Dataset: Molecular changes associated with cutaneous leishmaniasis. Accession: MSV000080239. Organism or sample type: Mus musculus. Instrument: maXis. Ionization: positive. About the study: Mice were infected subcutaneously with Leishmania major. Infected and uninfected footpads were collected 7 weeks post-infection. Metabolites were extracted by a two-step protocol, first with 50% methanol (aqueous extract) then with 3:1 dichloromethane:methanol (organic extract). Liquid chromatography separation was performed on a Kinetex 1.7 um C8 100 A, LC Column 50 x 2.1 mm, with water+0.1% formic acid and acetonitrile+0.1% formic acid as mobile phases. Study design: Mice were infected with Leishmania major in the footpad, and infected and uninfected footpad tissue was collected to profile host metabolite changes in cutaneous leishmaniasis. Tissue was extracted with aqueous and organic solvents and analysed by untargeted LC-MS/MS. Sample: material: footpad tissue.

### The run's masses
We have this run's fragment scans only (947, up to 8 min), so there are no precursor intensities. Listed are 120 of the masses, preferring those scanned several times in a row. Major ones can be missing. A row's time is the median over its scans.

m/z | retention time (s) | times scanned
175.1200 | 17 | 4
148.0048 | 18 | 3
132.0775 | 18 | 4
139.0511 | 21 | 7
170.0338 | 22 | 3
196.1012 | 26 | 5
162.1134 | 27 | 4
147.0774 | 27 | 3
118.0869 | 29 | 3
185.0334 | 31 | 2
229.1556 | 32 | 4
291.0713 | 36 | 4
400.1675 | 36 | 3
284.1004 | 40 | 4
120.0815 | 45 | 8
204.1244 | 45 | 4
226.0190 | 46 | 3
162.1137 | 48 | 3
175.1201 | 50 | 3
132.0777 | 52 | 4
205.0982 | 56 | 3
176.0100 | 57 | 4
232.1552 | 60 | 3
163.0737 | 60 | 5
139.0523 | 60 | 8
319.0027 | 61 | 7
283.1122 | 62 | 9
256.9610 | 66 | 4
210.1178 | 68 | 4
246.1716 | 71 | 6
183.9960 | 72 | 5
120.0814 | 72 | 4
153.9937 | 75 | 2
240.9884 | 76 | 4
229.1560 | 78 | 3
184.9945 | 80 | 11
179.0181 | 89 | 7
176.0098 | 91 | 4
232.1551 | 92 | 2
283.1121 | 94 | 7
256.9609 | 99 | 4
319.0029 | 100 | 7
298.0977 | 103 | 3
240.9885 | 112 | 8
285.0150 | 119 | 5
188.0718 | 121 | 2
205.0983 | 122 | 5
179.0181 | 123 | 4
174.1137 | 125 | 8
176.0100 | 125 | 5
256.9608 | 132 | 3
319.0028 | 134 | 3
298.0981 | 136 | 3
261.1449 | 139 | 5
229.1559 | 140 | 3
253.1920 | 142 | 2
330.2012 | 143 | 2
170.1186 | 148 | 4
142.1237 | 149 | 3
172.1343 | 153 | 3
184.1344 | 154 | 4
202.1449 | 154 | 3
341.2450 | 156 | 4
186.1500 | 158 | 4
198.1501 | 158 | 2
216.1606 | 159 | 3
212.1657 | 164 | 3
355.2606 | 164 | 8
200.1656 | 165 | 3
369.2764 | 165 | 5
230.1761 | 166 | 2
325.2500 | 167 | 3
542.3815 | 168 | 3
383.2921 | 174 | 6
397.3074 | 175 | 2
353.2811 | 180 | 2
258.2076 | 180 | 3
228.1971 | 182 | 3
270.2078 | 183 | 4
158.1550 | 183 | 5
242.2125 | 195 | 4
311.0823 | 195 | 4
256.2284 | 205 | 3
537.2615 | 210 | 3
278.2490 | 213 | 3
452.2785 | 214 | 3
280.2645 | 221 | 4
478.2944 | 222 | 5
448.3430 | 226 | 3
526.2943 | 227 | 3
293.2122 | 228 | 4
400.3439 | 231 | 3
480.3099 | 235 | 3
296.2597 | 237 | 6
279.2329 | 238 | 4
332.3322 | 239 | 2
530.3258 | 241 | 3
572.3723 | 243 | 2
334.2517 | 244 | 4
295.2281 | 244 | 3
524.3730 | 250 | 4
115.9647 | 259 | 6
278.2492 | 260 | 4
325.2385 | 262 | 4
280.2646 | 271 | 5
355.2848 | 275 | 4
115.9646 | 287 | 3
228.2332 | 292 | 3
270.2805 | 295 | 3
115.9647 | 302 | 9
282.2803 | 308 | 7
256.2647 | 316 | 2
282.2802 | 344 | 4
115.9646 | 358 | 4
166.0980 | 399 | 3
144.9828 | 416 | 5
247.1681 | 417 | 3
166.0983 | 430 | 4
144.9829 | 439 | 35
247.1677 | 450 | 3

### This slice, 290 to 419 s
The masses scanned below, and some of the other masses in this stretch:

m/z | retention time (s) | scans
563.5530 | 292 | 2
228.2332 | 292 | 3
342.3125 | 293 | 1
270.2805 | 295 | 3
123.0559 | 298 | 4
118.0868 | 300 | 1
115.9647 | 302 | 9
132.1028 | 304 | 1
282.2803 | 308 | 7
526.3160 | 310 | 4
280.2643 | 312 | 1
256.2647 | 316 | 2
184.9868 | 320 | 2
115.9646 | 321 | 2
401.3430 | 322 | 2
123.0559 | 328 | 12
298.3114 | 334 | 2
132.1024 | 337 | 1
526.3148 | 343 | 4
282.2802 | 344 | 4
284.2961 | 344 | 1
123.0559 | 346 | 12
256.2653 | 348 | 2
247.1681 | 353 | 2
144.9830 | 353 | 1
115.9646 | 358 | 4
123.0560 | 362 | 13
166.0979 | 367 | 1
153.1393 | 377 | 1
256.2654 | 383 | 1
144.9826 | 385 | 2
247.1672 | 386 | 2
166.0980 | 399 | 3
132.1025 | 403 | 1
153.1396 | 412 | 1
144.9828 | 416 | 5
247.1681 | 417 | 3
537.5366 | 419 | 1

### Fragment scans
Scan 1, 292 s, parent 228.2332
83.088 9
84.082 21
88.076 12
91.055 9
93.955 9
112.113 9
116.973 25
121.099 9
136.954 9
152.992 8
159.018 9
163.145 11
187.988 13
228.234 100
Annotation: By mass alone: 112.113 C7H14N+, 88.076 C4H10NO+, 84.082 C5H10N+. Often a marker: 84.082 (lysine or pipecolate immonium); isomers are possible. No formula scored well. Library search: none.

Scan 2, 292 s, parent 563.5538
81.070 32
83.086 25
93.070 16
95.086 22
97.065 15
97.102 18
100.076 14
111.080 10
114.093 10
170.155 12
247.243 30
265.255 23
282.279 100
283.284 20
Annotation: The ion is C36H71N2O2+. Likely class: Fatty Acyls.
Fragment ions:
  282.279: C18H36NO+
  265.255: C18H33O+
  247.243: C18H31+
  170.155: C10H20NO+
  114.093: C6H12NO+
  111.080: C7H11O+
  100.076: C5H10NO+
  97.102: C7H13+
  97.065: C6H9O+
  95.086: C7H11+
  93.070: C7H9+
  83.086: C6H11+
  81.070: C6H9+

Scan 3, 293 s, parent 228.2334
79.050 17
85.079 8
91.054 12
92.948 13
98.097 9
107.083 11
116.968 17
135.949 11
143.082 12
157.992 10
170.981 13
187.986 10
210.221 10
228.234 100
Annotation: Mass differences fit H2O to 210.221. By mass alone: 98.097 C6H12N+. No formula scored well. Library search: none.

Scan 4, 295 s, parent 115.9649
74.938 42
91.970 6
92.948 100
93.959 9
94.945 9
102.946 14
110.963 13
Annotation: Likely inorganic or metal-containing ion.

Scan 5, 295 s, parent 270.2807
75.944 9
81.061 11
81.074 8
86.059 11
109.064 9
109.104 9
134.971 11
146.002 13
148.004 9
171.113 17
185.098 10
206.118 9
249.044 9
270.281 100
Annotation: Best ion formula, uncertain: C17H36NO+. A better scan would help confirm this.

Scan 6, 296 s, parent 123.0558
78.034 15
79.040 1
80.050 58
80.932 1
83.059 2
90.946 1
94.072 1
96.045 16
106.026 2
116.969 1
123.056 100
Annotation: [M+H]+ of C6H6N2O, probably Nicotinamide, NC(=O)c1cccnc1. Likely class: Pyridines and derivatives.
Fragment ions:
  123.056: C6H7N2O+ precursor
  96.045: C5H6NO+ (HCN lost)
  80.050: C5H6N+ (HNCO lost)
  78.034: C5H4N+ (CH3NO lost)
Possible structures for C6H6N2O [M+H]+ (probability):
  90% Nicotinamide, NC(=O)c1cccnc1
  10% something else

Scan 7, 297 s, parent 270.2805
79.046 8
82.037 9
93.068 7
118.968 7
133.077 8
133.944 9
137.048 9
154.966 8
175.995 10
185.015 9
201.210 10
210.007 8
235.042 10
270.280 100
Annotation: Best ion formula, uncertain: C17H36NO+.

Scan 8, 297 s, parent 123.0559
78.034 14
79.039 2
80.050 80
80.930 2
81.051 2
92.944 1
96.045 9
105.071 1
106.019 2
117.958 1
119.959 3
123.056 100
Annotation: [M+H]+ of C6H6N2O, probably Nicotinamide, NC(=O)c1cccnc1. Likely class: Pyridines and derivatives.
Fragment ions:
  123.056: C6H7N2O+ precursor
  96.045: C5H6NO+ (HCN lost)
  80.050: C5H6N+ (HNCO lost)
  78.034: C5H4N+ (CH3NO lost)
Possible structures for C6H6N2O [M+H]+ (probability):
  89% Nicotinamide, NC(=O)c1cccnc1
  11% something else

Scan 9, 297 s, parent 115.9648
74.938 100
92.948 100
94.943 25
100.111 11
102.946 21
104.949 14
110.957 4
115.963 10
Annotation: Likely inorganic or metal-containing ion.

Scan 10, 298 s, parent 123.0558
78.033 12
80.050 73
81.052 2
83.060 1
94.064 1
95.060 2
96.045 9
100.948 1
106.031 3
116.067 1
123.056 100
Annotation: [M+H]+ of C6H6N2O, probably Nicotinamide, NC(=O)c1cccnc1. Likely class: Pyridines and derivatives.
Fragment ions:
  123.056: C6H7N2O+ precursor
  96.045: C5H6NO+ (HCN lost)
  80.050: C5H6N+ (HNCO lost)
  78.033: C5H4N+ (CH3NO lost)
Possible structures for C6H6N2O [M+H]+ (probability):
  90% Nicotinamide, NC(=O)c1cccnc1
  10% something else

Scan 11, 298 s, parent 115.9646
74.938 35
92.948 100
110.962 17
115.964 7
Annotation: Likely inorganic or metal-containing ion.

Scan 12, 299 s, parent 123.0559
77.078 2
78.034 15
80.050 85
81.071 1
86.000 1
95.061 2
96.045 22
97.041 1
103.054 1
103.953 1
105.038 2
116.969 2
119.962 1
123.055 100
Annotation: [M+H]+ of C6H6N2O, probably Nicotinamide, NC(=O)c1cccnc1. Likely class: Pyridines and derivatives.
Fragment ions:
  123.055: C6H7N2O+ precursor
  96.045: C5H6NO+ (HCN lost)
  80.050: C5H6N+ (HNCO lost)
  78.034: C5H4N+ (CH3NO lost)
Possible structures for C6H6N2O [M+H]+ (probability):
  89% Nicotinamide, NC(=O)c1cccnc1
  11% something else

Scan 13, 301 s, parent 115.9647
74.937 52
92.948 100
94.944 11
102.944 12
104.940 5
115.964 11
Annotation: Likely inorganic or metal-containing ion.

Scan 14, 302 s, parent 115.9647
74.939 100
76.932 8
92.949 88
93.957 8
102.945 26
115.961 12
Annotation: Likely inorganic or metal-containing ion.

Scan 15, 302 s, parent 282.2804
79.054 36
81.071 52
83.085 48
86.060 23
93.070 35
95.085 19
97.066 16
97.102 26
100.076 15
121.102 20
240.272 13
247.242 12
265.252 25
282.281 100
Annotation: C18H35NO, [M+H]+: FA 18:1 amide or an isomer (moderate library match).
Fragment ions:
  282.281: C18H36NO+ precursor
  265.252: C18H33O+ (NH3 lost)
  247.242: C18H31+ (H2O + NH3 lost)
  121.102: C9H13+
  100.076: C5H10NO+
  97.102: C7H13+
  95.085: C7H11+
  93.070: C7H9+
  86.060: C4H8NO+
  83.085: C6H11+
  81.071: C6H9+
  79.054: C6H7+

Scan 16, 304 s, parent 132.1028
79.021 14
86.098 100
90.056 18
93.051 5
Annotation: C6H14NO2+; most likely C6H13NO2 as [M+H]+. No structure assigned. Likely class: Carboxylic acids and derivatives.
Fragment ions:
  90.056: C3H8NO2+ (C3H6 lost)
  86.098: C5H12N+ (CH2O2 lost)
Possible structures for C6H13NO2 [M+H]+ (probability):
  27% Isoleucine, CCC(C)C(N)C(=O)O
  5% Leucine, CC(C)CC(N)C(=O)O
  3% 2-(propylamino)propanoic acid, CCCNC(C)C(=O)O
  65% something else

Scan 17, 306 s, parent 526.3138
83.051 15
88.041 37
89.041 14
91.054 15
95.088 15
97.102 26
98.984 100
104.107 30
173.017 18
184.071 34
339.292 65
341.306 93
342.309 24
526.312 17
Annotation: A weak lead: LPS 18:0, C24H48NO9P, [M+H]+.
Fragment ions:
  526.312: C24H49NO9P+ precursor
  341.306: C21H41O3+
  339.292: C21H39O3+
  104.107: C5H14NO+
  98.984: H4O4P+
  97.102: C7H13+
  91.054: C7H7+
  88.041: C3H6NO2+
  83.051: C5H7O+

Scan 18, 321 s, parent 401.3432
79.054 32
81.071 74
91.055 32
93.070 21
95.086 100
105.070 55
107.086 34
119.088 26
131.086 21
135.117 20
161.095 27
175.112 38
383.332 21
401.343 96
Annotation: C27H45O2+; most likely C27H44O2 as [M+H]+. No structure assigned. Likely class: Steroids and steroid derivatives.
Fragment ions:
  401.343: C27H45O2+ precursor
  383.332: C27H43O+ (H2O lost)
  175.112: C12H15O+
  161.095: C11H13O+
  135.117: C10H15+
  131.086: C10H11+
  107.086: C8H11+
  105.070: C8H9+
  95.086: C7H11+
  93.070: C7H9+
  91.055: C7H7+
  81.071: C6H9+
  79.054: C6H7+
Possible structures for C27H44O2 [M+H]+ (probability):
  33% 7-Oxocholesterol, CC(C)CCCC(C)C1CCC2C3C(=O)C=C4CC(O)CCC4(C)C3CCC12C
  12% alfacalcidol, C=C1C(=CC=C2CCCC3(C)C2CCC3C(C)CCCC(C)C)CC(O)CC1O
  10% 5.alpha.Cholest-7-ene-3.beta.ol-6-one, CC(C)CCCC(C)C1CCC2C3=CC(=O)C4CC(O)CCC4(C)C3CCC21C
  9% CC(C)CCCC(C)C1CCC2C3CCC4C(O)C(=O)C=CC4(C)C3CCC12C
  4% CC(C)CCCC(C)C1CCC2C3CCC4CC(=O)C(=O)CC4(C)C3CCC12C
  32% something else

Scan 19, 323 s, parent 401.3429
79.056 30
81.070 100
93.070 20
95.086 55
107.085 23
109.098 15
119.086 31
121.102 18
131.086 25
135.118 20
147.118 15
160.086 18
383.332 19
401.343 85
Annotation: C27H45O2+; most likely C27H44O2 as [M+H]+. No structure assigned. Likely class: Steroids and steroid derivatives.
Fragment ions:
  401.343: C27H45O2+ precursor
  383.332: C27H43O+ (H2O lost)
  147.118: C11H15+
  135.118: C10H15+
  131.086: C10H11+
  121.102: C9H13+
  119.086: C9H11+
  107.085: C8H11+
  95.086: C7H11+
  93.070: C7H9+
  81.070: C6H9+
  79.056: C6H7+
Possible structures for C27H44O2 [M+H]+ (probability):
  32% 7-Oxocholesterol, CC(C)CCCC(C)C1CCC2C3C(=O)C=C4CC(O)CCC4(C)C3CCC12C
  12% alfacalcidol, C=C1C(=CC=C2CCCC3(C)C2CCC3C(C)CCCC(C)C)CC(O)CC1O
  10% 5.alpha.Cholest-7-ene-3.beta.ol-6-one, CC(C)CCCC(C)C1CCC2C3=CC(=O)C4CC(O)CCC4(C)C3CCC21C
  9% CC(C)CCCC(C)C1CCC2C3CCC4C(O)C(=O)C=CC4(C)C3CCC12C
  4% CC(C)CCCC(C)C1CCC2C3CCC4CC(=O)C(=O)CC4(C)C3CCC12C
  33% something else

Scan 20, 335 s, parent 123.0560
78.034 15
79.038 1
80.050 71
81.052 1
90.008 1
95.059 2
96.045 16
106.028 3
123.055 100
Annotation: C6H6N2O, seen as [M+H]+; assigned to Nicotinamide, NC(=O)c1cccnc1. Likely class: Pyridines and derivatives.
Fragment ions:
  123.055: C6H7N2O+ precursor
  106.028: C6H4NO+ (NH3 lost)
  96.045: C5H6NO+ (HCN lost)
  80.050: C5H6N+ (HNCO lost)
  78.034: C5H4N+ (CH3NO lost)
Possible structures for C6H6N2O [M+H]+ (probability):
  91% Nicotinamide, NC(=O)c1cccnc1
  9% something else

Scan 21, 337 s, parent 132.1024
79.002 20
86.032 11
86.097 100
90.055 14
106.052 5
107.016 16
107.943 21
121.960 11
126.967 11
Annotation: C6H14NO2+; most likely C6H13NO2 as [M+H]+. No structure assigned.
Fragment ions:
  90.055: C3H8NO2+ (C3H6 lost)
  86.097: C5H12N+ (CH2O2 lost)

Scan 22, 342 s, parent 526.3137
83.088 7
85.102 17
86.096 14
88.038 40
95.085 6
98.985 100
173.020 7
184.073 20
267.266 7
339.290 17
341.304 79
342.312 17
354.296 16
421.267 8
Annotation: A weak lead: LPS 18:0, C24H48NO9P, [M+H]+.
Fragment ions:
  341.304: C21H41O3+
  339.290: C21H39O3+
  267.266: C18H35O+
  184.073: C5H15NO4P+
  173.020: C3H10O6P+
  98.985: H4O4P+
  95.085: C7H11+
  88.038: C3H6NO2+
  86.096: C5H12N+
  85.102: C6H13+

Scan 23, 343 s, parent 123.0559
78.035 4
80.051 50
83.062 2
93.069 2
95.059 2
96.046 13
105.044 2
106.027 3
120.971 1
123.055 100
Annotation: The ion is C6H7N2O+. Likely class: Pyridines and derivatives.
Fragment ions:
  123.055: C6H7N2O+ precursor
  106.027: C6H4NO+ (NH3 lost)
  96.046: C5H6NO+ (HCN lost)
  80.051: C5H6N+ (HNCO lost)
  78.035: C5H4N+ (CH3NO lost)

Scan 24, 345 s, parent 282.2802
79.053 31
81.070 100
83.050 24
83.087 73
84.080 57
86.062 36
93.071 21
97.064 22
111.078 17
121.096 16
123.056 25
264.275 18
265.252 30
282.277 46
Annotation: The ion is C18H36NO+.
Fragment ions:
  282.277: C18H36NO+ precursor
  265.252: C18H33O+ (NH3 lost)
  97.064: C6H9O+
  93.071: C7H9+
  86.062: C4H8NO+
  84.080: C5H10N+
  83.087: C6H11+
  83.050: C5H7O+
  81.070: C6H9+
  79.053: C6H7+

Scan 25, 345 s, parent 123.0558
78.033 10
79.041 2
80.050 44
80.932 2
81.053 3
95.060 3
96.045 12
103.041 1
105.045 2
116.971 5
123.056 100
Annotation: The ion is C6H7N2O+. Likely class: Pyridines and derivatives.
Fragment ions:
  123.056: C6H7N2O+ precursor
  105.045: C6H5N2+ (H2O lost)
  96.045: C5H6NO+ (HCN lost)
  95.060: C5H7N2+ (CO lost)
  80.050: C5H6N+ (HNCO lost)
  78.033: C5H4N+ (CH3NO lost)

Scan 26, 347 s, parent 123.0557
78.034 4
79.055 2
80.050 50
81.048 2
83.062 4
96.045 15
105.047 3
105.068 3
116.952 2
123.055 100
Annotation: The ion is C6H7N2O+.
Fragment ions:
  123.055: C6H7N2O+ precursor
  96.045: C5H6NO+ (HCN lost)
  80.050: C5H6N+ (HNCO lost)
  78.034: C5H4N+ (CH3NO lost)

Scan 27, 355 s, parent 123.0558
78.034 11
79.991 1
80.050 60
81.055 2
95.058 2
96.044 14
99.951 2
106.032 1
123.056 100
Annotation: C6H6N2O, seen as [M+H]+; assigned to Nicotinamide, NC(=O)c1cccnc1. Likely class: Pyridines and derivatives.
Fragment ions:
  123.056: C6H7N2O+ precursor
  96.044: C5H6NO+ (HCN lost)
  80.050: C5H6N+ (HNCO lost)
  78.034: C5H4N+ (CH3NO lost)
Possible structures for C6H6N2O [M+H]+ (probability):
  90% Nicotinamide, NC(=O)c1cccnc1
  10% something else

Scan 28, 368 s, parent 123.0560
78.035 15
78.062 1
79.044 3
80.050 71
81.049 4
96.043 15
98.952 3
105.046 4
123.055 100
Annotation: C6H6N2O, seen as [M+H]+; assigned to Nicotinamide, NC(=O)c1cccnc1. Likely class: Pyridines and derivatives.
Fragment ions:
  123.055: C6H7N2O+ precursor
  105.046: C6H5N2+ (H2O lost)
  96.043: C5H6NO+ (HCN lost)
  80.050: C5H6N+ (HNCO lost)
  78.035: C5H4N+ (CH3NO lost)
Possible structures for C6H6N2O [M+H]+ (probability):
  90% Nicotinamide, NC(=O)c1cccnc1
  10% something else

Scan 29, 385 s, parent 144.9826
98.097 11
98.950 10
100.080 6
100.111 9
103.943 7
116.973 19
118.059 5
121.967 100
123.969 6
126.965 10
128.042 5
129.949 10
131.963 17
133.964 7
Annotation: Likely inorganic or metal-containing ion.

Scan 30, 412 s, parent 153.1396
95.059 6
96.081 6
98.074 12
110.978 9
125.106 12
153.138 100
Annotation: The ion is C9H17N2+.
Fragment ions:
  153.138: C9H17N2+ precursor
  125.106: C7H13N2+ (C2H4 lost)
  96.081: C6H10N+ (C3H7N lost)
  95.059: C5H7N2+ (C4H10 lost)

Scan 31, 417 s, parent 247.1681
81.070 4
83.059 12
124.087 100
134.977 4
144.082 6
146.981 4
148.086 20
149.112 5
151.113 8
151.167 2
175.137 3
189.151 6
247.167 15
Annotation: The ion is C12H19N6+.
Fragment ions:
  247.167: C12H19N6+ precursor
  148.086: C8H10N3+ (C4H9N3 lost)
  124.087: C6H10N3+
  83.059: C4H7N2+
  81.070: C6H9+

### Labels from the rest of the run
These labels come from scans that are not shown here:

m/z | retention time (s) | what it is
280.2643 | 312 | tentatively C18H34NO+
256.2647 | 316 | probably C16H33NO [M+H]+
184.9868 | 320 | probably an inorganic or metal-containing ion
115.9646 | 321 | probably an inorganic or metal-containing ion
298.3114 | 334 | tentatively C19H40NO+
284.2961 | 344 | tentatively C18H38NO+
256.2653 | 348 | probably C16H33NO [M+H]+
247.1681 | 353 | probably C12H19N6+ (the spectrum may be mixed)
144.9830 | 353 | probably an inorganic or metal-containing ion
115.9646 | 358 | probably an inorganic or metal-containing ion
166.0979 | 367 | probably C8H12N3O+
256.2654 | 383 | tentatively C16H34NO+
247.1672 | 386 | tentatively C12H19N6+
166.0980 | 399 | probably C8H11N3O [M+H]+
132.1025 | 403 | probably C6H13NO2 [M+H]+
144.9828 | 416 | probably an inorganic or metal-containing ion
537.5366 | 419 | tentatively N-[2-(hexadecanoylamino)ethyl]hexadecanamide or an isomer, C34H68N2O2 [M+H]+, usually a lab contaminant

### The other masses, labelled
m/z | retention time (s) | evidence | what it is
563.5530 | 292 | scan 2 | C36H71N2O2+
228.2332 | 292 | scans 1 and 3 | unknown
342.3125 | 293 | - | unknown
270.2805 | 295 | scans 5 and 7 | tentatively C17H36NO+
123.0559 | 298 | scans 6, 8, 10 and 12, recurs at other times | likely Nicotinamide, C6H6N2O [M+H]+ (perhaps background, or a peak's tail)
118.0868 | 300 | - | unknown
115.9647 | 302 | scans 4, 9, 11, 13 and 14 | probably an inorganic or metal-containing ion
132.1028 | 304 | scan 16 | probably C6H13NO2 [M+H]+
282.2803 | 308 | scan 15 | tentatively FA 18:1 amide or an isomer, C18H35NO [M+H]+, usually a lab contaminant
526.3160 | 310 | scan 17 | tentatively LPS 18:0, C24H48NO9P [M+H]+
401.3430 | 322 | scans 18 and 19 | probably C27H44O2 [M+H]+
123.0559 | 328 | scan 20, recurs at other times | Nicotinamide, C6H6N2O [M+H]+ (perhaps background, or a peak's tail)
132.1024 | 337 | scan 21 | probably C6H13NO2 [M+H]+
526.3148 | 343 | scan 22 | tentatively LPS 18:0, C24H48NO9P [M+H]+
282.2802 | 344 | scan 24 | C18H36NO+
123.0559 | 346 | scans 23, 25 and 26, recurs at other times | C6H7N2O+ (perhaps background, or a peak's tail)
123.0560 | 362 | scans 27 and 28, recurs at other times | Nicotinamide, C6H6N2O [M+H]+ (perhaps background, or a peak's tail)
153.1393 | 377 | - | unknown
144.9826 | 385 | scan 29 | probably an inorganic or metal-containing ion
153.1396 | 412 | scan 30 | C9H17N2+
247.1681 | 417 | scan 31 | C12H19N6+